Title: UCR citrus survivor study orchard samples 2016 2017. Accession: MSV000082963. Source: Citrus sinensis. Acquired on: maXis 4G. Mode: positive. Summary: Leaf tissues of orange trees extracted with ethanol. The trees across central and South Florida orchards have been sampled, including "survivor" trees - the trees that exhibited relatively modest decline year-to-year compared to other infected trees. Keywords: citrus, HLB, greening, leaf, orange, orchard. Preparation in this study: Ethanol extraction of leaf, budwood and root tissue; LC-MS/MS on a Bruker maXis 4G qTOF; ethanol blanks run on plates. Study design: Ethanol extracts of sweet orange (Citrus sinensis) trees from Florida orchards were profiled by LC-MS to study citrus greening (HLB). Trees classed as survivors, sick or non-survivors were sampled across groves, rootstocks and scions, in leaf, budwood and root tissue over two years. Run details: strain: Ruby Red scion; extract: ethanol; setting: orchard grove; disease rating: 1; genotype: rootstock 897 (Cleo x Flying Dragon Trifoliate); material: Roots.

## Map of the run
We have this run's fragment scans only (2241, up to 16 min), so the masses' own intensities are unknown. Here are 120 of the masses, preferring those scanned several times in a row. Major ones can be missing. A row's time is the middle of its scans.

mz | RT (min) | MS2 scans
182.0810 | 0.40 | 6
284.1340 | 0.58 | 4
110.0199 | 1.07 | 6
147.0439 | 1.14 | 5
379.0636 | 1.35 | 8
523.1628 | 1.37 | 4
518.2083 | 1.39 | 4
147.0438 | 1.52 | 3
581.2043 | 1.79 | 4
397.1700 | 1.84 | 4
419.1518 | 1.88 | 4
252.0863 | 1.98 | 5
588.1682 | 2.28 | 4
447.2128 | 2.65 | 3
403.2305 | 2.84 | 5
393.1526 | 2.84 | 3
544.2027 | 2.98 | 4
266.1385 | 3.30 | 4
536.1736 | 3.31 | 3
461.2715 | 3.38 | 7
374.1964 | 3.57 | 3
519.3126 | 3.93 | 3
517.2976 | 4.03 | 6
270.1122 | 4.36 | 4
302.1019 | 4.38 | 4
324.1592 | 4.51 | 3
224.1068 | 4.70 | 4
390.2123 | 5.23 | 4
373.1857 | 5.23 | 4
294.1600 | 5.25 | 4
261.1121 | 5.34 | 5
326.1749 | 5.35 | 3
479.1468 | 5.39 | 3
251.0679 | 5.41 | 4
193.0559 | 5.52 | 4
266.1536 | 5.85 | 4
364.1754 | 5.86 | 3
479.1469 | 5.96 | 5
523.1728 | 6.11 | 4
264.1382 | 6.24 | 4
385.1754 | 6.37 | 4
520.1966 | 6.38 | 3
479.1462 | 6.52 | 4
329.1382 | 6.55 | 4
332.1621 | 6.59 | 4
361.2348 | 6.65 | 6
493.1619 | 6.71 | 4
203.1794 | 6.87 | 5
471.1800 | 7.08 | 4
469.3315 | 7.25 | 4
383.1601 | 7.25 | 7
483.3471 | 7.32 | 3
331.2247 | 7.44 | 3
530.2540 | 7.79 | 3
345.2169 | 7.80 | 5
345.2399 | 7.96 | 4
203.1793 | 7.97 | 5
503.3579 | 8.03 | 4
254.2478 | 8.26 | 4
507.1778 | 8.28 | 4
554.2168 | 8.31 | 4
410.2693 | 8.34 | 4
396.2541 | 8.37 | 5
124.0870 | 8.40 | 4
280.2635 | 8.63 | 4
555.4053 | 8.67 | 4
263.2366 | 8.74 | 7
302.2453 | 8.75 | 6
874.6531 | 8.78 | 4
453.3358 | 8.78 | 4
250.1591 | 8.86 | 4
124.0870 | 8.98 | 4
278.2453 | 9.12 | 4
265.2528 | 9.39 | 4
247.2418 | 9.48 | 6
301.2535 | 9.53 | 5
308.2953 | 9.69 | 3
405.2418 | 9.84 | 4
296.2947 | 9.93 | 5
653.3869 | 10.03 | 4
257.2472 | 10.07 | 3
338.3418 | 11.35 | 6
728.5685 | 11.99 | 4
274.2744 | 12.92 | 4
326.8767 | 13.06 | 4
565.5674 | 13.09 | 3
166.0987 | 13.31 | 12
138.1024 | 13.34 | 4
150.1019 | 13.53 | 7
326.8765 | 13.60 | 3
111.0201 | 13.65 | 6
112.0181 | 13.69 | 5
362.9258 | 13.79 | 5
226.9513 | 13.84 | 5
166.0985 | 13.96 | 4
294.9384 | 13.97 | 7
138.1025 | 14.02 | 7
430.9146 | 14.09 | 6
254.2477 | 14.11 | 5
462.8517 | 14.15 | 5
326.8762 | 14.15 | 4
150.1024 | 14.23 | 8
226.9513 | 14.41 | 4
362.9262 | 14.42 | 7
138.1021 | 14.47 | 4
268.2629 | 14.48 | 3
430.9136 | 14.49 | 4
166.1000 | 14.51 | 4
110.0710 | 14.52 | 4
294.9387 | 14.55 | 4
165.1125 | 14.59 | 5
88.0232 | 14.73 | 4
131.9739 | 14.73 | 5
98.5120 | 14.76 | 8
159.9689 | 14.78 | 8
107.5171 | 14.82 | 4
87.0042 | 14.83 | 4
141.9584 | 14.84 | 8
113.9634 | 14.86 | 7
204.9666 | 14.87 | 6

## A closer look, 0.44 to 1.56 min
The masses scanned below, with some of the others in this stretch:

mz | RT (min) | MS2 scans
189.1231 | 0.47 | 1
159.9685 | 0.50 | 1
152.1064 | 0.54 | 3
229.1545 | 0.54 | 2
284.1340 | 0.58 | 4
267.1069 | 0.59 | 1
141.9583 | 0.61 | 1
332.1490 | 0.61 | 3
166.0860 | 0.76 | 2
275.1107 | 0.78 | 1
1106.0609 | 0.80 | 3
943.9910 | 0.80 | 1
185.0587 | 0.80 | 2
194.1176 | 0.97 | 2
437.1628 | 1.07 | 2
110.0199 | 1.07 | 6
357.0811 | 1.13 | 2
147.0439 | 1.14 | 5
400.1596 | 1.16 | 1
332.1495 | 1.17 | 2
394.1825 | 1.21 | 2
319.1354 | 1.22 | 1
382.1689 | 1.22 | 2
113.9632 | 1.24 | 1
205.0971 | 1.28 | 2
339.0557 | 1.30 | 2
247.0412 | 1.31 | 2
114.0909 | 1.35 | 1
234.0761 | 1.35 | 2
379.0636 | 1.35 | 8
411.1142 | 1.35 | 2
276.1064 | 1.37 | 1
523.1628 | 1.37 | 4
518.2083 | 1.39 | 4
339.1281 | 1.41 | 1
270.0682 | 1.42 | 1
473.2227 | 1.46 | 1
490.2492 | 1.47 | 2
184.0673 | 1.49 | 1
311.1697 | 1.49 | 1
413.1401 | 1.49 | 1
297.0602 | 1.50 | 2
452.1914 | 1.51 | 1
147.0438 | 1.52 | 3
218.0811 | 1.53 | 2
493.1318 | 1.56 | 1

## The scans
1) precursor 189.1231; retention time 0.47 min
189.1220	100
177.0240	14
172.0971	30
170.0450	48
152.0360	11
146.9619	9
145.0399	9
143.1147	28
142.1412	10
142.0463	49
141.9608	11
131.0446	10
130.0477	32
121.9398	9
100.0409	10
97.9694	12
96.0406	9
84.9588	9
Ion C8H17N2O3+, likely [M+H]+ of C8H16N2O3; structure open.

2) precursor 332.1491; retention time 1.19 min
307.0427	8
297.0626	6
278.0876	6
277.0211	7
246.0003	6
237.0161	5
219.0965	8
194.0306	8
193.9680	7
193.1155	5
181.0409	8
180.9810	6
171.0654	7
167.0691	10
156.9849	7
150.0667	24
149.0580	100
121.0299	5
Tentative composition C18H22NO5+. Much of the strong signal is not assigned to this ion.

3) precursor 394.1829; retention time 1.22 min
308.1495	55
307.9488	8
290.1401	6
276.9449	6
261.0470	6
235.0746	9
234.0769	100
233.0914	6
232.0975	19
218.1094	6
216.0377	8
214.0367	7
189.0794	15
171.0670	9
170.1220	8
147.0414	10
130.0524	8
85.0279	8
Small ions: 85.0279 C4H5O2+. Formula: undetermined. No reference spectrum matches.

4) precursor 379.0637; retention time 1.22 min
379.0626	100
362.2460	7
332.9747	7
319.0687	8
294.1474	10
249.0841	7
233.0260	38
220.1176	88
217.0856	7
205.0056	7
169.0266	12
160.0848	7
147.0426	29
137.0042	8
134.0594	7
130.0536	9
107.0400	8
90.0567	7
Tentative composition C15H16NaO10+. This scan alone may not settle the call.

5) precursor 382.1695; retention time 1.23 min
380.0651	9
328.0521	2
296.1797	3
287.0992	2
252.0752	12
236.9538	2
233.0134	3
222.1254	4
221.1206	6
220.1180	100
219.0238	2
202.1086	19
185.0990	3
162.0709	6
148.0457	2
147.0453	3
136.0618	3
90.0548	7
Ion C15H28NO10+, likely [M+H]+ of C15H27NO10; structure open. This scan alone may not settle the call. Confidence 0.71.
Assigned peaks:
- 90.0548 = C3H8NO2+
- 220.1180 = C9H18NO5+

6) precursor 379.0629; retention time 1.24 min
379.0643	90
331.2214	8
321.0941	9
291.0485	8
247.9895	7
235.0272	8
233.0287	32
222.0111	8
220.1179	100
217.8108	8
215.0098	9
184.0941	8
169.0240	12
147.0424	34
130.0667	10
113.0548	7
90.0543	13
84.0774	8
Tentative composition C15H16NaO10+. This scan alone may not settle the call.

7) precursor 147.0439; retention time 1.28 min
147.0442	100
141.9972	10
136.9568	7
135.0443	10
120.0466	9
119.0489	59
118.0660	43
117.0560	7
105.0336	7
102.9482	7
The ion is C9H7O2+.

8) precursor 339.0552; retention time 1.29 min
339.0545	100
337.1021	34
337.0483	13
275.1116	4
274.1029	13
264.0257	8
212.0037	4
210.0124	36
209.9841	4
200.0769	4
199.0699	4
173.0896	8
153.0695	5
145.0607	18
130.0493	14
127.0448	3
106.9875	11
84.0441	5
Neutral losses: C5H7NO3 to 210.0124. Small ions: 145.0607 C5H9N2O3+, 130.0493 C5H8NO3+, 84.0441 C4H6NO+. Formula: undetermined. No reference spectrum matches.

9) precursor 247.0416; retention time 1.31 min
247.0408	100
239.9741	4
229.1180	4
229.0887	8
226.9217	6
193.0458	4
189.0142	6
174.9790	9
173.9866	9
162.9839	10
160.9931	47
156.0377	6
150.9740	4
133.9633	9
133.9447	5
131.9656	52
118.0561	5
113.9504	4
Tentative composition C8H12ClN4OS+.

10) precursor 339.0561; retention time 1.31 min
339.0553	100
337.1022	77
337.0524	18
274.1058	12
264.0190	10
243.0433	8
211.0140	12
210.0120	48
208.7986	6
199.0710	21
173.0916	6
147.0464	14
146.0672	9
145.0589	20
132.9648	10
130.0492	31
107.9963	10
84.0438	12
Small ions: 130.0492 C5H8NO3+, 84.0438 C4H6NO+. Formula: undetermined. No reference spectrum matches.

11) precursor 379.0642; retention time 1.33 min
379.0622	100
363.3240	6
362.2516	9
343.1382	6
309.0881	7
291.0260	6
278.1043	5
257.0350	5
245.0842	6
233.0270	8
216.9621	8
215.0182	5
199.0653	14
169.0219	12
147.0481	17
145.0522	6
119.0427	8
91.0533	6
Tentative composition C15H16NaO10+. This scan alone may not settle the call.

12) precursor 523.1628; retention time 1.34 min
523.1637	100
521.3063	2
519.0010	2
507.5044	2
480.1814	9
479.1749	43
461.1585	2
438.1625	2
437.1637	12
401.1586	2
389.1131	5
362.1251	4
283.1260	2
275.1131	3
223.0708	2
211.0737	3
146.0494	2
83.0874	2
Tentative composition C19H32NaO15+. Another ion of the same compound would help confirm this.

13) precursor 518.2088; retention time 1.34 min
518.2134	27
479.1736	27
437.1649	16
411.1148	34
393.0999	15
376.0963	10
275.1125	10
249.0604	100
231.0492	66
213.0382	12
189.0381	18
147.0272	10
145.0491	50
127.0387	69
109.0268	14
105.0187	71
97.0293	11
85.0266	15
Tentative composition C19H36NO15+. This scan alone may not settle the call. Confidence 0.82.
Assigned peaks:
- 105.0187 = C3H5O4+
- 127.0387 = C6H7O3+
- 145.0491 = C6H9O4+
- 189.0381 = C7H9O6+
- 213.0382 = C9H9O6+
- 231.0492 = C9H11O7+
- 249.0604 = C9H13O8+
- 275.1125 = C12H19O7+
- 437.1649 = C18H29O12+

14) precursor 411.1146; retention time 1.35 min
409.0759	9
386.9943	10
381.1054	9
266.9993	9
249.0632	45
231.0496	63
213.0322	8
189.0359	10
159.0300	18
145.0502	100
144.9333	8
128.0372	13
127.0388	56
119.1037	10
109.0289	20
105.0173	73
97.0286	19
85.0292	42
Small ions: 145.0502 C7H5N4+, 127.0388 C6H7O3+, 97.0286 C5H5O2+. Formula: undetermined. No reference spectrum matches.

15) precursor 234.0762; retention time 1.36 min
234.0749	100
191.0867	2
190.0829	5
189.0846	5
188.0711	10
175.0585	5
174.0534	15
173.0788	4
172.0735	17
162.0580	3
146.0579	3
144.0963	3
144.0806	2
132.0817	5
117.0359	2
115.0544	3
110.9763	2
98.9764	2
Tentative composition C12H12NO4+.

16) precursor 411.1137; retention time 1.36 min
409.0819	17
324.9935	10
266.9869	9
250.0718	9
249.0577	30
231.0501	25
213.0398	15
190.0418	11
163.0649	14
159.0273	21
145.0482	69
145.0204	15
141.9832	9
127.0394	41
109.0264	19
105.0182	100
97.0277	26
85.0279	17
Neutral losses: C6H12O6 to 231.0501. Small ions: 105.0182 C3H5O4+, 85.0279 C4H5O2+. Formula: undetermined. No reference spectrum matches.

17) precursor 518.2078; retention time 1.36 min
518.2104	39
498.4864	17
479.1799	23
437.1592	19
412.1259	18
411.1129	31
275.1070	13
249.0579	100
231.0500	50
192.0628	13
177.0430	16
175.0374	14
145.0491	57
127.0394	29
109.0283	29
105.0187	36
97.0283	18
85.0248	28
Tentative composition C19H36NO15+. Confidence 0.84.
Ranked candidates for C19H32O15 [M+NH4]+:
- COC1OC(CO)C(OC2OC(CO)C(OC3CC(O)C(O)C(C=O)O3)C(O)C2O)C(O)C1O: 0.04
- COC1C(OC2C(O)C(O)OC(CO)C2O)OC2COC1C2OC1OC(CO)C(O)C(O)C1O: 0.04
- COC1OC(COC2OC(COC3OC4COC(C4O)C3O)C(O)C(O)C2O)C(O)C(O)C1O: 0.03
- other: 0.89
Assigned peaks:
- 97.0283 = C5H5O2+
- 105.0187 = C3H5O4+
- 109.0283 = C6H5O2+
- 127.0394 = C6H7O3+
- 145.0491 = C6H9O4+
- 231.0500 = C9H11O7+
- 518.2104 = C19H36NO15+ precursor

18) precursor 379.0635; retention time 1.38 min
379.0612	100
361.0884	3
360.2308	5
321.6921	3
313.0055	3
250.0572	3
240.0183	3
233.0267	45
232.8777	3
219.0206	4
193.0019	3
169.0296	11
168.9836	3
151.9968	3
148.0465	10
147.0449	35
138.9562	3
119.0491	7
Tentative composition C15H16NaO10+. This scan alone may not settle the call.

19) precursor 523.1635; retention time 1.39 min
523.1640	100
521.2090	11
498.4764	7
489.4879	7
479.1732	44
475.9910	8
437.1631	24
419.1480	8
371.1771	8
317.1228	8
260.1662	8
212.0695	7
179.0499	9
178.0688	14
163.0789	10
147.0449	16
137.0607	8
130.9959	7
Tentative composition C19H32NaO15+. Another ion of the same compound would help confirm this.

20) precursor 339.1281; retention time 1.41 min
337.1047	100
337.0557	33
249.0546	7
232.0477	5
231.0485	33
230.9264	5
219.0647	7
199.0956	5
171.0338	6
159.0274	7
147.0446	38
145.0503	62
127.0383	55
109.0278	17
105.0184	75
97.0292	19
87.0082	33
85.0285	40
Tentative composition C13H23O10+. This scan alone may not settle the call. Confidence 0.81.
Assigned peaks:
- 85.0285 = C4H5O2+
- 87.0082 = C3H3O3+
- 97.0292 = C5H5O2+
- 105.0184 = C3H5O4+
- 109.0278 = C6H5O2+
- 127.0383 = C6H7O3+
- 147.0446 = C9H7O2+
- 199.0956 = C10H15O4+
- 219.0647 = C12H11O4+

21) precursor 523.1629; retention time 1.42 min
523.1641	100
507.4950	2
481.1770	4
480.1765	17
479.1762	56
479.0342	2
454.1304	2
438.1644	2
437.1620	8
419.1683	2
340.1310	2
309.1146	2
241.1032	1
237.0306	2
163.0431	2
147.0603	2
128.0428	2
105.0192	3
Tentative composition C19H32NaO15+. Another ion of the same compound would help confirm this.

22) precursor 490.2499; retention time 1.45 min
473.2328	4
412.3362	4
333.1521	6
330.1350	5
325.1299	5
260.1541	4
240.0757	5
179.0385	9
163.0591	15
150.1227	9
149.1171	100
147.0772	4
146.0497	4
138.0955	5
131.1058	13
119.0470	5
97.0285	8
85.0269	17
Small ions: 149.1171 C7H17O3+, 97.0285 C5H5O2+. Formula: undetermined. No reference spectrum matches.

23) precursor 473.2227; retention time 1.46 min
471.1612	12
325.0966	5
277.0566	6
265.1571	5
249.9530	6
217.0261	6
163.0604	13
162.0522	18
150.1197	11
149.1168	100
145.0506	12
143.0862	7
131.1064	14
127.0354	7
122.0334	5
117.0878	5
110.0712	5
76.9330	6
Tentative composition C19H37O13+. Confidence 0.63.
Assigned peaks:
- 131.1064 = C7H15O2+
- 143.0862 = C11H11+
- 149.1168 = C7H17O3+
- 163.0604 = C6H11O5+

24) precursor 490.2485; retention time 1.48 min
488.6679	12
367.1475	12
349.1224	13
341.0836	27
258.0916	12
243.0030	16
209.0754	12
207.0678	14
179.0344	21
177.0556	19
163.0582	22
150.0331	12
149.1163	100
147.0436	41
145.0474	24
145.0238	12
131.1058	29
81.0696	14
Small ions: 81.0696 C6H9+. Formula: undetermined. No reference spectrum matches.

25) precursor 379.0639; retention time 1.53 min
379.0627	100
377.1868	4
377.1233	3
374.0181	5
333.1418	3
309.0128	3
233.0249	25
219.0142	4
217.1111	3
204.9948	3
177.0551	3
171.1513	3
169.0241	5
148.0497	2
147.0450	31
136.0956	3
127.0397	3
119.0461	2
Tentative composition C15H16NaO10+. This scan alone may not settle the call.

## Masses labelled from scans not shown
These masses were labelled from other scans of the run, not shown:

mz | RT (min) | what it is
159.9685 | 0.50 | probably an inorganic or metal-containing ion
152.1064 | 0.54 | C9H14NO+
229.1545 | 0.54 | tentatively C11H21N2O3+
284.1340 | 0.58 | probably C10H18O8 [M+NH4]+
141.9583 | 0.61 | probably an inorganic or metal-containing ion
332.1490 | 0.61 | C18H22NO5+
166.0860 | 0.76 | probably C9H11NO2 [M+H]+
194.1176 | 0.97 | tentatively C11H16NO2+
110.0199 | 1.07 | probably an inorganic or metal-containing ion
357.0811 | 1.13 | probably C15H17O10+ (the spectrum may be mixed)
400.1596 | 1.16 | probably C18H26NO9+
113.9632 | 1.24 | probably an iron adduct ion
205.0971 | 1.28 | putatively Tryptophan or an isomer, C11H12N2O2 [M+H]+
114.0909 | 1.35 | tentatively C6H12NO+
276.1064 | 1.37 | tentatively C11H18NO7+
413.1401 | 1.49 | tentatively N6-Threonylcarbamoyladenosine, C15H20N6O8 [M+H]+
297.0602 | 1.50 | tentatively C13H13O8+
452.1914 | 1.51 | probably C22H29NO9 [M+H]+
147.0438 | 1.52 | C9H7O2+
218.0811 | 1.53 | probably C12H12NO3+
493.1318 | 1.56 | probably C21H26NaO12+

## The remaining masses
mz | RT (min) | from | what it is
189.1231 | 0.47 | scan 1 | probably C8H16N2O3 [M+H]+
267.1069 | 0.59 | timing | probably [M+H]+ of the molecule that gives 284.1340 (C10H18O8)
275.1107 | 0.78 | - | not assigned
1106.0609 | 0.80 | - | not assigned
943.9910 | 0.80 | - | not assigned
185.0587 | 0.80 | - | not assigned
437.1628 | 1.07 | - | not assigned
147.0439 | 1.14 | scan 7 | probably C9H7O2+
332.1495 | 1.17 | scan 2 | tentatively C18H22NO5+ (the spectrum may be mixed)
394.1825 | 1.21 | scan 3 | not assigned
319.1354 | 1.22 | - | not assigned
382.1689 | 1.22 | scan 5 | probably C15H27NO10 [M+H]+
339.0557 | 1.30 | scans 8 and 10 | not assigned
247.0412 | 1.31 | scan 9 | tentatively C8H12ClN4OS+
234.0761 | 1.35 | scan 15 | tentatively C12H12NO4+
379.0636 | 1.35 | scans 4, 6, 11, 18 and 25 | tentatively C15H16NaO10+
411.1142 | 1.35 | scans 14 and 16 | not assigned
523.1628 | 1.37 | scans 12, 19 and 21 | tentatively C19H32NaO15+
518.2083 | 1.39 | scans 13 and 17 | tentatively C19H36NO15+
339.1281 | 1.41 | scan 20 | tentatively C13H23O10+
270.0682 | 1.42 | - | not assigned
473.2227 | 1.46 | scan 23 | tentatively C19H37O13+
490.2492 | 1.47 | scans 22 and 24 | not assigned
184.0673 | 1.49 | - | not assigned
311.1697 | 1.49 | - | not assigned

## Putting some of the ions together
- At 0.58 min, 2 masses probably come from one molecule, C10H18O8: 284.1340 [M+NH4]+ and 267.1069 [M+H]+.